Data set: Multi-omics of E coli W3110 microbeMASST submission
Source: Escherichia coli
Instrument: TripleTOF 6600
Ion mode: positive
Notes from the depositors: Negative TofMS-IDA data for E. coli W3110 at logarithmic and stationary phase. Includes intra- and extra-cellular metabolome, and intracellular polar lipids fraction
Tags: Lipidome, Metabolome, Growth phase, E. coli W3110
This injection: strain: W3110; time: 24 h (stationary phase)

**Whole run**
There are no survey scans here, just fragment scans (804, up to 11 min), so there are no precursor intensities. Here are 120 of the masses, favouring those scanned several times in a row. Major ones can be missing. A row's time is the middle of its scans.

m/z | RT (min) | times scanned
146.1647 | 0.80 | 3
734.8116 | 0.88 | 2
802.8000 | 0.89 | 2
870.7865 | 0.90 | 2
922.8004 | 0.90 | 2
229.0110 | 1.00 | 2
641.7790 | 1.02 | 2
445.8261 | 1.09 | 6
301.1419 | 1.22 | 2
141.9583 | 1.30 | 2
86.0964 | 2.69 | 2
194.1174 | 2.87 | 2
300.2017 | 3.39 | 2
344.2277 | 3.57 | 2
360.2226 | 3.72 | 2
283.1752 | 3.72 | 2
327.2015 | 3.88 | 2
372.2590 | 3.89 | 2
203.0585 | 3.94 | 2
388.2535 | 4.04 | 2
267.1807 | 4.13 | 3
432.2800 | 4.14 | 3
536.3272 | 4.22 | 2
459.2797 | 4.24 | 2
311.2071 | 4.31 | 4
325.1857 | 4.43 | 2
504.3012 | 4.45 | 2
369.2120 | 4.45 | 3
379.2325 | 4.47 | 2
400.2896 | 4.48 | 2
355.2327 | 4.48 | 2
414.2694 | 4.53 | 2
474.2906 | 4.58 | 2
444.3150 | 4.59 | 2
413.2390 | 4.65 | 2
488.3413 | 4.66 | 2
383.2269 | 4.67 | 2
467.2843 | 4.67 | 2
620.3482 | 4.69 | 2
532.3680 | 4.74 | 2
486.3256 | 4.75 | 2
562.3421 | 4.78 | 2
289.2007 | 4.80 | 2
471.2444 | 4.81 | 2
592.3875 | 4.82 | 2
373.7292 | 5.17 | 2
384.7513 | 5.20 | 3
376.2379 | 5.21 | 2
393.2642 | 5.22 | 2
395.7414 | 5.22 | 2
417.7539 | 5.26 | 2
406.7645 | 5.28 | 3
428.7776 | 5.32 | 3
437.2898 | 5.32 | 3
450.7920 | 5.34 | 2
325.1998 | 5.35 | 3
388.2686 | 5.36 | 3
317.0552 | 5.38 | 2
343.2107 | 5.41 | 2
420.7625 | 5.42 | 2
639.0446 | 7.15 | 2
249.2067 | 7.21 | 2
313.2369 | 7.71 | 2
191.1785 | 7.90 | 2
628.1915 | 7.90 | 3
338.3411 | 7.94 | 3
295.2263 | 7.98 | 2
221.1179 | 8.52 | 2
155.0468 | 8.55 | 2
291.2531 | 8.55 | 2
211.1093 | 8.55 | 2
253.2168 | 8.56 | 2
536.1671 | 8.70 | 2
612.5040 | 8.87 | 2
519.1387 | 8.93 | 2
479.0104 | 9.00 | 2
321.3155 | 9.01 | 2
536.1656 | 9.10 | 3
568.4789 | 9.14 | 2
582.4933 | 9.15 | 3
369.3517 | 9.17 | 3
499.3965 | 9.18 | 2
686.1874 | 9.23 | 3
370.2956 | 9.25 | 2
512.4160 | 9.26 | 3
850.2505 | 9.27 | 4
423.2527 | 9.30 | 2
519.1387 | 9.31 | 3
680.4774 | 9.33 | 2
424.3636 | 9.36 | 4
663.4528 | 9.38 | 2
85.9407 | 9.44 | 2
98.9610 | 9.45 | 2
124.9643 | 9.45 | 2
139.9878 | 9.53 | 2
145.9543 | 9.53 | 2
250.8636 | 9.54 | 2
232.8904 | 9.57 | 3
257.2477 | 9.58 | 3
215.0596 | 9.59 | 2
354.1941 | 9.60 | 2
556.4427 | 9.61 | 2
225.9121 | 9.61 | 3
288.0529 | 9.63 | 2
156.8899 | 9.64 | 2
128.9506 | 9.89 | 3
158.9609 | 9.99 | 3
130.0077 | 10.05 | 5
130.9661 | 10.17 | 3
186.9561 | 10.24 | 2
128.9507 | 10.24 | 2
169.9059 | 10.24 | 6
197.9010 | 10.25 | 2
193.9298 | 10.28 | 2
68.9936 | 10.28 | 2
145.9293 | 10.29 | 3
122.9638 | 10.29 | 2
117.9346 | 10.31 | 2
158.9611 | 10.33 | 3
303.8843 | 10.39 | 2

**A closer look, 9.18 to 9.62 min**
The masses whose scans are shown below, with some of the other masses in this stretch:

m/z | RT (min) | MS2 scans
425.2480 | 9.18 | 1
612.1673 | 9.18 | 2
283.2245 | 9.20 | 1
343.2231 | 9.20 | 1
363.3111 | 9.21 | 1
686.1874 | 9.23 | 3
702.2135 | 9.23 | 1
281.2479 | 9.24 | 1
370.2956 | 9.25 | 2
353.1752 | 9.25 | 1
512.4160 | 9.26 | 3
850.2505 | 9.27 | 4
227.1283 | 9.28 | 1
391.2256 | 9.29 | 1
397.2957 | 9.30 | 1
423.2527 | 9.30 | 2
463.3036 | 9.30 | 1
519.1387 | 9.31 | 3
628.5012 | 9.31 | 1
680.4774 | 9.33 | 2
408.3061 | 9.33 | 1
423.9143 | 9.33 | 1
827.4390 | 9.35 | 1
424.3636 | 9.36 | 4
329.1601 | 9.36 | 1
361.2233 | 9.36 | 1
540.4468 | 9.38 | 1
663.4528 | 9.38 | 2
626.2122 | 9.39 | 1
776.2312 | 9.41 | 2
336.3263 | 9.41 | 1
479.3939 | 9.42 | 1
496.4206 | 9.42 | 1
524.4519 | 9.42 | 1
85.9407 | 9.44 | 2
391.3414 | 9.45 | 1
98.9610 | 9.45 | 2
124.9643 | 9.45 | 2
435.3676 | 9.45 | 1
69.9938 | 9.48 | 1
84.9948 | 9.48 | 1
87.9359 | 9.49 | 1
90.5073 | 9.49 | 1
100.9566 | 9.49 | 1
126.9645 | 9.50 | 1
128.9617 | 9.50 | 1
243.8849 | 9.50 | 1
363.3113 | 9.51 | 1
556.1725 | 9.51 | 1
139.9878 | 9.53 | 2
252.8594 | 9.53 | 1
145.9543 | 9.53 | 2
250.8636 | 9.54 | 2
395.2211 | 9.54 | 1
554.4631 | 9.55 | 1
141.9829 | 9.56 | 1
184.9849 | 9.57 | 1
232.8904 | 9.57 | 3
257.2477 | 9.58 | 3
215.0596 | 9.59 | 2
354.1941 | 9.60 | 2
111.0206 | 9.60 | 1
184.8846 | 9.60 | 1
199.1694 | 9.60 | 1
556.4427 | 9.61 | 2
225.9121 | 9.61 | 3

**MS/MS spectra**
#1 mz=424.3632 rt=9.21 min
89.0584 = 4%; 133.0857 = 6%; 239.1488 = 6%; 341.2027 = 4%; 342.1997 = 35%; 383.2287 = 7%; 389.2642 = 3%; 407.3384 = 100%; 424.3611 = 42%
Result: Tentative composition C22H50NO6+. The call may need more than this one scan. Estimated probability 0.64.
Ranked candidates for C22H46O6 [M+NH4]+:
  Laureth-5, CCCCCCCCCCCCOCCOCCOCCOCCOCCO 41%
  not listed 59%
Peaks:
  424.3611 C22H50NO6+ precursor
  407.3384 C22H47O6+ loss of NH3
  239.1488 C10H23O6+

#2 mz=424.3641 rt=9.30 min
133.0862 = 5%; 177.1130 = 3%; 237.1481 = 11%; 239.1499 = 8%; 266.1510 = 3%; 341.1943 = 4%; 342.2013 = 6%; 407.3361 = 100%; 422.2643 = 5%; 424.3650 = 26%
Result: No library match. No formula scored well. Mass differences fit NH3 to 407.3361. Fragments with one fitting formula: 133.0862 C6H13O3+.

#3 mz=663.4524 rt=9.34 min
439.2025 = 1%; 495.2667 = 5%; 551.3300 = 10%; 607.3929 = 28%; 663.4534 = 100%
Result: Likely Tris(2,4-di-tert-butylphenyl)phosphate, CC(C)(C)c1ccc(OP(=O)(Oc2ccc(C(C)(C)C)cc2C(C)(C)C)Oc2ccc(C(C)(C)C)cc2C(C)(C)C)c(C(C)(C)C)c1 (C42H63O4P, [M+H]+). Estimated probability 0.77. Class: Organic phosphoric acids and derivatives.
Ranked candidates for C42H63O4P [M+H]+:
  Tris(2,4-di-tert-butylphenyl)phosphate, CC(C)(C)c1ccc(OP(=O)(Oc2ccc(C(C)(C)C)cc2C(C)(C)C)Oc2ccc(C(C)(C)C)cc2C(C)(C)C)c(C(C)(C)C)c1 77%
  not listed 23%
Peaks:
  663.4534 C42H64O4P+ precursor
  607.3929 C38H56O4P+ loss of C4H8
  551.3300 C34H48O4P+
  495.2667 C30H40O4P+

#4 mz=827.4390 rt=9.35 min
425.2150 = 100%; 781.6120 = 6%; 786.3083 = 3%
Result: Tentative composition C40H68NaO16+. Estimated probability 0.86.

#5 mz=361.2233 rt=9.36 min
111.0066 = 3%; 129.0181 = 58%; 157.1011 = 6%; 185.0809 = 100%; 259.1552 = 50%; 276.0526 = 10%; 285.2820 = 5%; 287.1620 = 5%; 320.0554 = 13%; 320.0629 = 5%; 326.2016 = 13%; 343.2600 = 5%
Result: Likely Tributyl citrate, CCCCOC(=O)CC(O)(CC(=O)OCCCC)C(=O)OCCCC (C18H32O7, [M+H]+). Estimated probability 0.85. Class: Carboxylic acids and derivatives.
Ranked candidates for C18H32O7 [M+H]+:
  Tributyl citrate, CCCCOC(=O)CC(O)(CC(=O)OCCCC)C(=O)OCCCC 85%
  not listed 15%
Peaks:
  259.1552 C13H23O5+
  185.0809 C9H13O4+
  157.1011 C12H13+
  129.0181 C5H5O4+

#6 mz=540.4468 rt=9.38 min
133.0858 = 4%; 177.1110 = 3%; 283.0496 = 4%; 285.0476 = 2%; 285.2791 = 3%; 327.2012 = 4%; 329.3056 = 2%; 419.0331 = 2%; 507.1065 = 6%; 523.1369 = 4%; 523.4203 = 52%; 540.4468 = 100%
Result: [M+NH4]+ of C28H58O8; a weak lead is CCCCCCCCCCCCCCOCCOCCOCCOCCOCCOCCOCCO or something close to it. Estimated probability 0.61. Class: Organooxygen compounds.
Peaks:
  540.4468 C28H62NO8+ precursor
  523.4203 C28H59O8+ loss of NH3
  327.2012 C14H31O8+
  285.2791 C18H37O2+

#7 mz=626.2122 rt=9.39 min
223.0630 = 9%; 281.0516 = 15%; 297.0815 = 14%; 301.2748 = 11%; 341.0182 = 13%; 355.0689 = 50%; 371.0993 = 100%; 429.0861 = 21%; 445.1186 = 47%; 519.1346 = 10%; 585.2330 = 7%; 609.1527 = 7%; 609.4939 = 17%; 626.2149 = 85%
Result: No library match. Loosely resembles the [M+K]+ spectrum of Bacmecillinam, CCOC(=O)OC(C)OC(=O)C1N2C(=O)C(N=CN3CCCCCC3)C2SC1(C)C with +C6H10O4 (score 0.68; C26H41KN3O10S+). No formula scored well.

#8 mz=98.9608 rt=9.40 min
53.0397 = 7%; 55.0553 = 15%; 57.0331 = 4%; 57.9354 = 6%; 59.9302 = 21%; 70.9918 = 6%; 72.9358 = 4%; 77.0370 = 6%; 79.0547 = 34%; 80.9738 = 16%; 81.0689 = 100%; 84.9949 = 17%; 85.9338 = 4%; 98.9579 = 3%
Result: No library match. No formula scored well.

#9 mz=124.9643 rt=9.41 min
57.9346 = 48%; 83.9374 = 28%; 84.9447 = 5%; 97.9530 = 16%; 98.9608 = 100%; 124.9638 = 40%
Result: Reads as inorganic or metal-containing ion. Estimated probability 0.80.

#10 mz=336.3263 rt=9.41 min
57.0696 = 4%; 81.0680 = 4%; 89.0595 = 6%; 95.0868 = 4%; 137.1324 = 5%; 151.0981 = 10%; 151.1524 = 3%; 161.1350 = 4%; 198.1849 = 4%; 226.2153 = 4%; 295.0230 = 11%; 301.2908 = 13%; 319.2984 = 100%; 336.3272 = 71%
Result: Tentative composition C22H42NO+. Estimated probability 0.87.
Peaks:
  336.3272 C22H42NO+ precursor
  319.2984 C22H39O+ loss of NH3
  301.2908 C22H37+ loss of H2O + NH3
  198.1849 C12H24NO+
  137.1324 C10H17+

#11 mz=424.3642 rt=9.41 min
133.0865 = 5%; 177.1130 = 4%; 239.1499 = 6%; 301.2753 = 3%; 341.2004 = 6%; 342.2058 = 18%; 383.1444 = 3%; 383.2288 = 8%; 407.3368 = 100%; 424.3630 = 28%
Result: Likely Laureth-5, CCCCCCCCCCCCOCCOCCOCCOCCOCCO or a close isomer (C22H46O6, [M+NH4]+). A better scan would help confirm this. Estimated probability 0.71.
Peaks:
  424.3630 C22H50NO6+ precursor
  407.3368 C22H47O6+ loss of NH3
  239.1499 C10H23O6+

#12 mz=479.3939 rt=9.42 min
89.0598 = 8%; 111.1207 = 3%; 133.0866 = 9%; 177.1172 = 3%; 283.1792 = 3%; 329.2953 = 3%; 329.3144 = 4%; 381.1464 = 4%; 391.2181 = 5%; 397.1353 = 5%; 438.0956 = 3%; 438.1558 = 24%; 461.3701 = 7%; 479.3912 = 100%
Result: Tentative composition C26H55O7+.

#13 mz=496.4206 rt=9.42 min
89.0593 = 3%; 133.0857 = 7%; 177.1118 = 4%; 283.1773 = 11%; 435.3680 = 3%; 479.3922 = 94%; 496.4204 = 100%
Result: [M+NH4]+ of C26H54O7; a weak lead is 3,6,9,12,15,18-Hexaoxadotriacontan-1-ol, CCCCCCCCCCCCCCOCCOCCOCCOCCOCCOCCO or something close to it. Estimated probability 0.67. Class: Organooxygen compounds.
Peaks:
  496.4204 C26H58NO7+ precursor
  479.3922 C26H55O7+ loss of NH3

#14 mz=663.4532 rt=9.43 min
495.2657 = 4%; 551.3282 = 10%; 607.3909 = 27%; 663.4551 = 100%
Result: Likely Tris(2,4-di-tert-butylphenyl)phosphate, CC(C)(C)c1ccc(OP(=O)(Oc2ccc(C(C)(C)C)cc2C(C)(C)C)Oc2ccc(C(C)(C)C)cc2C(C)(C)C)c(C(C)(C)C)c1 (C42H63O4P, [M+H]+). Estimated probability 0.77. Class: Organic phosphoric acids and derivatives.
Ranked candidates for C42H63O4P [M+H]+:
  Tris(2,4-di-tert-butylphenyl)phosphate, CC(C)(C)c1ccc(OP(=O)(Oc2ccc(C(C)(C)C)cc2C(C)(C)C)Oc2ccc(C(C)(C)C)cc2C(C)(C)C)c(C(C)(C)C)c1 77%
  not listed 23%
Peaks:
  663.4551 C42H64O4P+ precursor
  607.3909 C38H56O4P+ loss of C4H8
  551.3282 C34H48O4P+
  495.2657 C30H40O4P+

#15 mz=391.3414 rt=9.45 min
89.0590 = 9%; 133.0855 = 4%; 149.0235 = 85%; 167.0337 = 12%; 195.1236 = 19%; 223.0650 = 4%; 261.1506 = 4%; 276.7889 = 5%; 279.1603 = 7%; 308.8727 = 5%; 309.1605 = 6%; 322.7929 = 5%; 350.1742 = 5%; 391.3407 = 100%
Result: Tentative composition C22H47O5+. The call may need more than this one scan.

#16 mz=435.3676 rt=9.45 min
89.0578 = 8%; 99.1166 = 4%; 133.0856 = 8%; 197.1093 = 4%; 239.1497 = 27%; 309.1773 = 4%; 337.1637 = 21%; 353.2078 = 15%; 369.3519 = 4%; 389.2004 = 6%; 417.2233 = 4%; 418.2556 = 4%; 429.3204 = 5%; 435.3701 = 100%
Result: [M+H]+ of C24H50O6; a weak lead is CCCCCCCCCCCCCCOCCOCCOCCOCCOCCO or something close to it.

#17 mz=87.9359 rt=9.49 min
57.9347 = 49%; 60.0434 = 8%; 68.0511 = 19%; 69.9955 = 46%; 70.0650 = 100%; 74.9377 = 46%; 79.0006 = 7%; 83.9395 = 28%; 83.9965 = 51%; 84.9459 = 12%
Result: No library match. No formula scored well.

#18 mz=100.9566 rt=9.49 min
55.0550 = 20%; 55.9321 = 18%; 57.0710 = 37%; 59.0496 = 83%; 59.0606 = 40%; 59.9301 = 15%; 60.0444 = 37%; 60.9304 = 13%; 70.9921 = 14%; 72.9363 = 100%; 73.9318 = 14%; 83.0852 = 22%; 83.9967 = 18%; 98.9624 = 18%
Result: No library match. No formula scored well.

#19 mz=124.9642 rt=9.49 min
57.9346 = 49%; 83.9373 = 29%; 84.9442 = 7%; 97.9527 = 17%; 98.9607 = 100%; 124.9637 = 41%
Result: Reads as inorganic or metal-containing ion. Estimated probability 0.80.

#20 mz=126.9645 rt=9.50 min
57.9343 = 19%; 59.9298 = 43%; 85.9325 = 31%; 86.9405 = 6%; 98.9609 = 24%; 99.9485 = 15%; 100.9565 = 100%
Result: Reads as inorganic or metal-containing ion. Estimated probability 0.80.

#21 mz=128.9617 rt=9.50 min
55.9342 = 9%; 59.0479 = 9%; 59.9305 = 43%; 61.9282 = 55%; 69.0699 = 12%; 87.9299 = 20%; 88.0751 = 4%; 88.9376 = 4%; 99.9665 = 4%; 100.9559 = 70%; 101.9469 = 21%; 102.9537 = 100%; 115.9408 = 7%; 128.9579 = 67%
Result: Reads as inorganic or metal-containing ion. Estimated probability 0.80.

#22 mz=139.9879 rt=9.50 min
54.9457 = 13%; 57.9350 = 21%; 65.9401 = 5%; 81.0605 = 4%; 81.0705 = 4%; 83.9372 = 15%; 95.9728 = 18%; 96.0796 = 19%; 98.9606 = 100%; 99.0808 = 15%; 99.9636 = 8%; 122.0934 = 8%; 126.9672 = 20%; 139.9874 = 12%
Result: Reads as inorganic or metal-containing ion. Estimated probability 0.80.

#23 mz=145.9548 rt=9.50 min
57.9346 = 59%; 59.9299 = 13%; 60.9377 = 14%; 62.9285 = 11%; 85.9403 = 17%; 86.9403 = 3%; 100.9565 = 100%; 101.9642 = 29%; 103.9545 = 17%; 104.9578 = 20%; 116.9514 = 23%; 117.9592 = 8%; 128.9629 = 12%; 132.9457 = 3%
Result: Reads as inorganic or metal-containing ion. Estimated probability 0.80.

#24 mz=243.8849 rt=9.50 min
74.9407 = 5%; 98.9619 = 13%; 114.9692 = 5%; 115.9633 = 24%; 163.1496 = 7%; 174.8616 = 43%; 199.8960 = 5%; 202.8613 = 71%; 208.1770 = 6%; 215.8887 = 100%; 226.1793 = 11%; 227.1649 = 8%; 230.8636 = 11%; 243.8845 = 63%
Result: Reads as inorganic or metal-containing ion. Estimated probability 0.80.

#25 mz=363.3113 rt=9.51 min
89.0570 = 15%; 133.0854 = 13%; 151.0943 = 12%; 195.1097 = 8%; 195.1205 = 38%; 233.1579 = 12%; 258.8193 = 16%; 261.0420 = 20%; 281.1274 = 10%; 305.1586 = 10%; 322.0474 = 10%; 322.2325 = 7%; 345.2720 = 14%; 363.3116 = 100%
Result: Composition C20H43O5+; not identified further.

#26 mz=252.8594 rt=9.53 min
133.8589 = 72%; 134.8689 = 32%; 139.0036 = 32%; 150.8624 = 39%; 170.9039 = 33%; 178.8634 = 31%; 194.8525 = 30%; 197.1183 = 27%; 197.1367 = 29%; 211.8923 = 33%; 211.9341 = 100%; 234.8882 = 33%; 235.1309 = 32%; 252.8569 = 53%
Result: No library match. No formula scored well.

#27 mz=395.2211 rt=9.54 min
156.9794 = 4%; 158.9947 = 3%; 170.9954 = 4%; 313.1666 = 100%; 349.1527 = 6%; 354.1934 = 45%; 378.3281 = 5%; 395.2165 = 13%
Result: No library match. Tentative formulas, best first: C17H35N2O6S+ 0.18.

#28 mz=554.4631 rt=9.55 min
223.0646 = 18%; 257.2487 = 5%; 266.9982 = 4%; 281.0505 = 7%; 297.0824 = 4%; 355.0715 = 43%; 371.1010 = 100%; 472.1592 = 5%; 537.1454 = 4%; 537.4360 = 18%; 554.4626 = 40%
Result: Reads as siloxane background ion. Estimated probability 0.95.

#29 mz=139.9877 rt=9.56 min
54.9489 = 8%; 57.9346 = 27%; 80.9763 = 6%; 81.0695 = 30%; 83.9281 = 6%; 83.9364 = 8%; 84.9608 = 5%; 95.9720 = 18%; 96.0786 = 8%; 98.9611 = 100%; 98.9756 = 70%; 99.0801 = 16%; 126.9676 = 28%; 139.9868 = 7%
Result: Reads as inorganic or metal-containing ion. Estimated probability 0.80.

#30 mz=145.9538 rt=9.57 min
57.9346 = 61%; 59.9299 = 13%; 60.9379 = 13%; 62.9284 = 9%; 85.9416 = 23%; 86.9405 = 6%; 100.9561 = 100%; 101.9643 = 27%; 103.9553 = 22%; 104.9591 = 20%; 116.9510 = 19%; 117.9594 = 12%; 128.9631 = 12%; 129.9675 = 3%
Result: Reads as inorganic or metal-containing ion. Estimated probability 0.80.

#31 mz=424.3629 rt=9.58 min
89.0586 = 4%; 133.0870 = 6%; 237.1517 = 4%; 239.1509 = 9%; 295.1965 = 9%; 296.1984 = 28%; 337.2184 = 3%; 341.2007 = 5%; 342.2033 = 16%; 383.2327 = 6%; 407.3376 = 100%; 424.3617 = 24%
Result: Likely Laureth-5, CCCCCCCCCCCCOCCOCCOCCOCCOCCO or a close isomer (C22H46O6, [M+NH4]+). Estimated probability 0.78.
Peaks:
  424.3617 C22H50NO6+ precursor
  407.3376 C22H47O6+ loss of NH3

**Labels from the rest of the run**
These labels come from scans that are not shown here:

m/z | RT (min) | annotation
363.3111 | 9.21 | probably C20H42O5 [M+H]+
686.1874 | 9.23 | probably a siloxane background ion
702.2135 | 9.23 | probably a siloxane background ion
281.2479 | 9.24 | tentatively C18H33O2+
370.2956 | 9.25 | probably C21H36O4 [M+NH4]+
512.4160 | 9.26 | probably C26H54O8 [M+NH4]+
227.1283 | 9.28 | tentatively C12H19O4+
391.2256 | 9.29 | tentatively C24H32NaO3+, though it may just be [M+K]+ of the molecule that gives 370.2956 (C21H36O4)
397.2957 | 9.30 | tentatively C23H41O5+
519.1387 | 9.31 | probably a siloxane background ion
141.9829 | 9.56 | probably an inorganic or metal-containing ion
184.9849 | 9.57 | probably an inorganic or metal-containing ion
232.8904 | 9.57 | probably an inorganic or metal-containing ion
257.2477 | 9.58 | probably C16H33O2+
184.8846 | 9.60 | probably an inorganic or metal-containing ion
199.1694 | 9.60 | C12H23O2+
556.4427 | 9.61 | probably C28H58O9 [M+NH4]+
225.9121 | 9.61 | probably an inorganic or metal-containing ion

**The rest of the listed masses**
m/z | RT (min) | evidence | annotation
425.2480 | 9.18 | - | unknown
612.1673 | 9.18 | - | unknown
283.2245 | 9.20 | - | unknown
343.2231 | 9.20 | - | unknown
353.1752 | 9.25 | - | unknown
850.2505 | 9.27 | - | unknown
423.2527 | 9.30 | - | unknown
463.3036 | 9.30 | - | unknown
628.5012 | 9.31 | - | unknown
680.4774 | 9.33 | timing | probably [M+NH4]+ of the molecule that gives 663.4528 (likely Tris(2,4-di-tert-butylphenyl)phosphate), usually a lab contaminant
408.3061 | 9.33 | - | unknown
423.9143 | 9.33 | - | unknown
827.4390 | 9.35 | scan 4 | tentatively C40H68NaO16+
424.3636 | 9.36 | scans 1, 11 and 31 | likely Laureth-5 or an isomer, C22H46O6 [M+NH4]+, usually a lab contaminant
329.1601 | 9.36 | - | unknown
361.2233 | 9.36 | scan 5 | likely Tributyl citrate, C18H32O7 [M+H]+, usually a lab contaminant
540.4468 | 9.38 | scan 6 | tentatively CCCCCCCCCCCCCCOCCOCCOCCOCCOCCOCCOCCO or an isomer, C28H58O8 [M+NH4]+, usually a lab contaminant
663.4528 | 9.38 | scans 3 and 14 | likely Tris(2,4-di-tert-butylphenyl)phosphate, C42H63O4P [M+H]+, usually a lab contaminant
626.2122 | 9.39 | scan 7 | unknown
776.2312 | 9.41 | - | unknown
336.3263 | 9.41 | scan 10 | tentatively C22H42NO+
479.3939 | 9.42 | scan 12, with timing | probably [M+H]+ of the molecule that gives 496.4206 (tentatively 3,6,9,12,15,18-Hexaoxadotriacontan-1-ol or an isomer), usually a lab contaminant
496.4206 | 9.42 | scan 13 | tentatively 3,6,9,12,15,18-Hexaoxadotriacontan-1-ol or an isomer, C26H54O7 [M+NH4]+, usually a lab contaminant
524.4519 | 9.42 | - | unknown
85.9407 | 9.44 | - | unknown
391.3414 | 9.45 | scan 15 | tentatively C22H47O5+
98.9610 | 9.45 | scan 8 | unknown
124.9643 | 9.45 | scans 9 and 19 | probably an inorganic or metal-containing ion
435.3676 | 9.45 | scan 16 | tentatively CCCCCCCCCCCCCCOCCOCCOCCOCCOCCO or an isomer, C24H50O6 [M+H]+, usually a lab contaminant
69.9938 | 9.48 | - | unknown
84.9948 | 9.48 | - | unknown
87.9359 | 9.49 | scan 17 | unknown
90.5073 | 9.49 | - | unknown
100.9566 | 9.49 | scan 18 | unknown
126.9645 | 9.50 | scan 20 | probably an inorganic or metal-containing ion
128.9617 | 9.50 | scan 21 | probably an inorganic or metal-containing ion
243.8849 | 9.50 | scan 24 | probably an inorganic or metal-containing ion
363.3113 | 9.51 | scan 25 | probably C20H43O5+, in a PEG-type series, so probably a contaminant
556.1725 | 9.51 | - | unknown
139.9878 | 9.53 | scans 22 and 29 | probably an inorganic or metal-containing ion
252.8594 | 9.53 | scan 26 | unknown
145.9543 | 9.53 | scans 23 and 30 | probably an inorganic or metal-containing ion
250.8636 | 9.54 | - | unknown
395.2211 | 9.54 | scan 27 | unknown
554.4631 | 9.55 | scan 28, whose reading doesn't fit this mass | unknown
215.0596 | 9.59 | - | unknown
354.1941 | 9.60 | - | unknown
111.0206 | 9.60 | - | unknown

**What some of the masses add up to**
- At 9.38 min, 2 masses probably come from one molecule, likely Tris(2,4-di-tert-butylphenyl)phosphate (C42H63O4P), usually a lab contaminant: 663.4528 [M+H]+ and 680.4774 [M+NH4]+.
- At 9.42 min, 2 masses probably come from one molecule, tentatively 3,6,9,12,15,18-Hexaoxadotriacontan-1-ol or an isomer (C26H54O7), usually a lab contaminant: 496.4206 [M+NH4]+ and 479.3939 [M+H]+.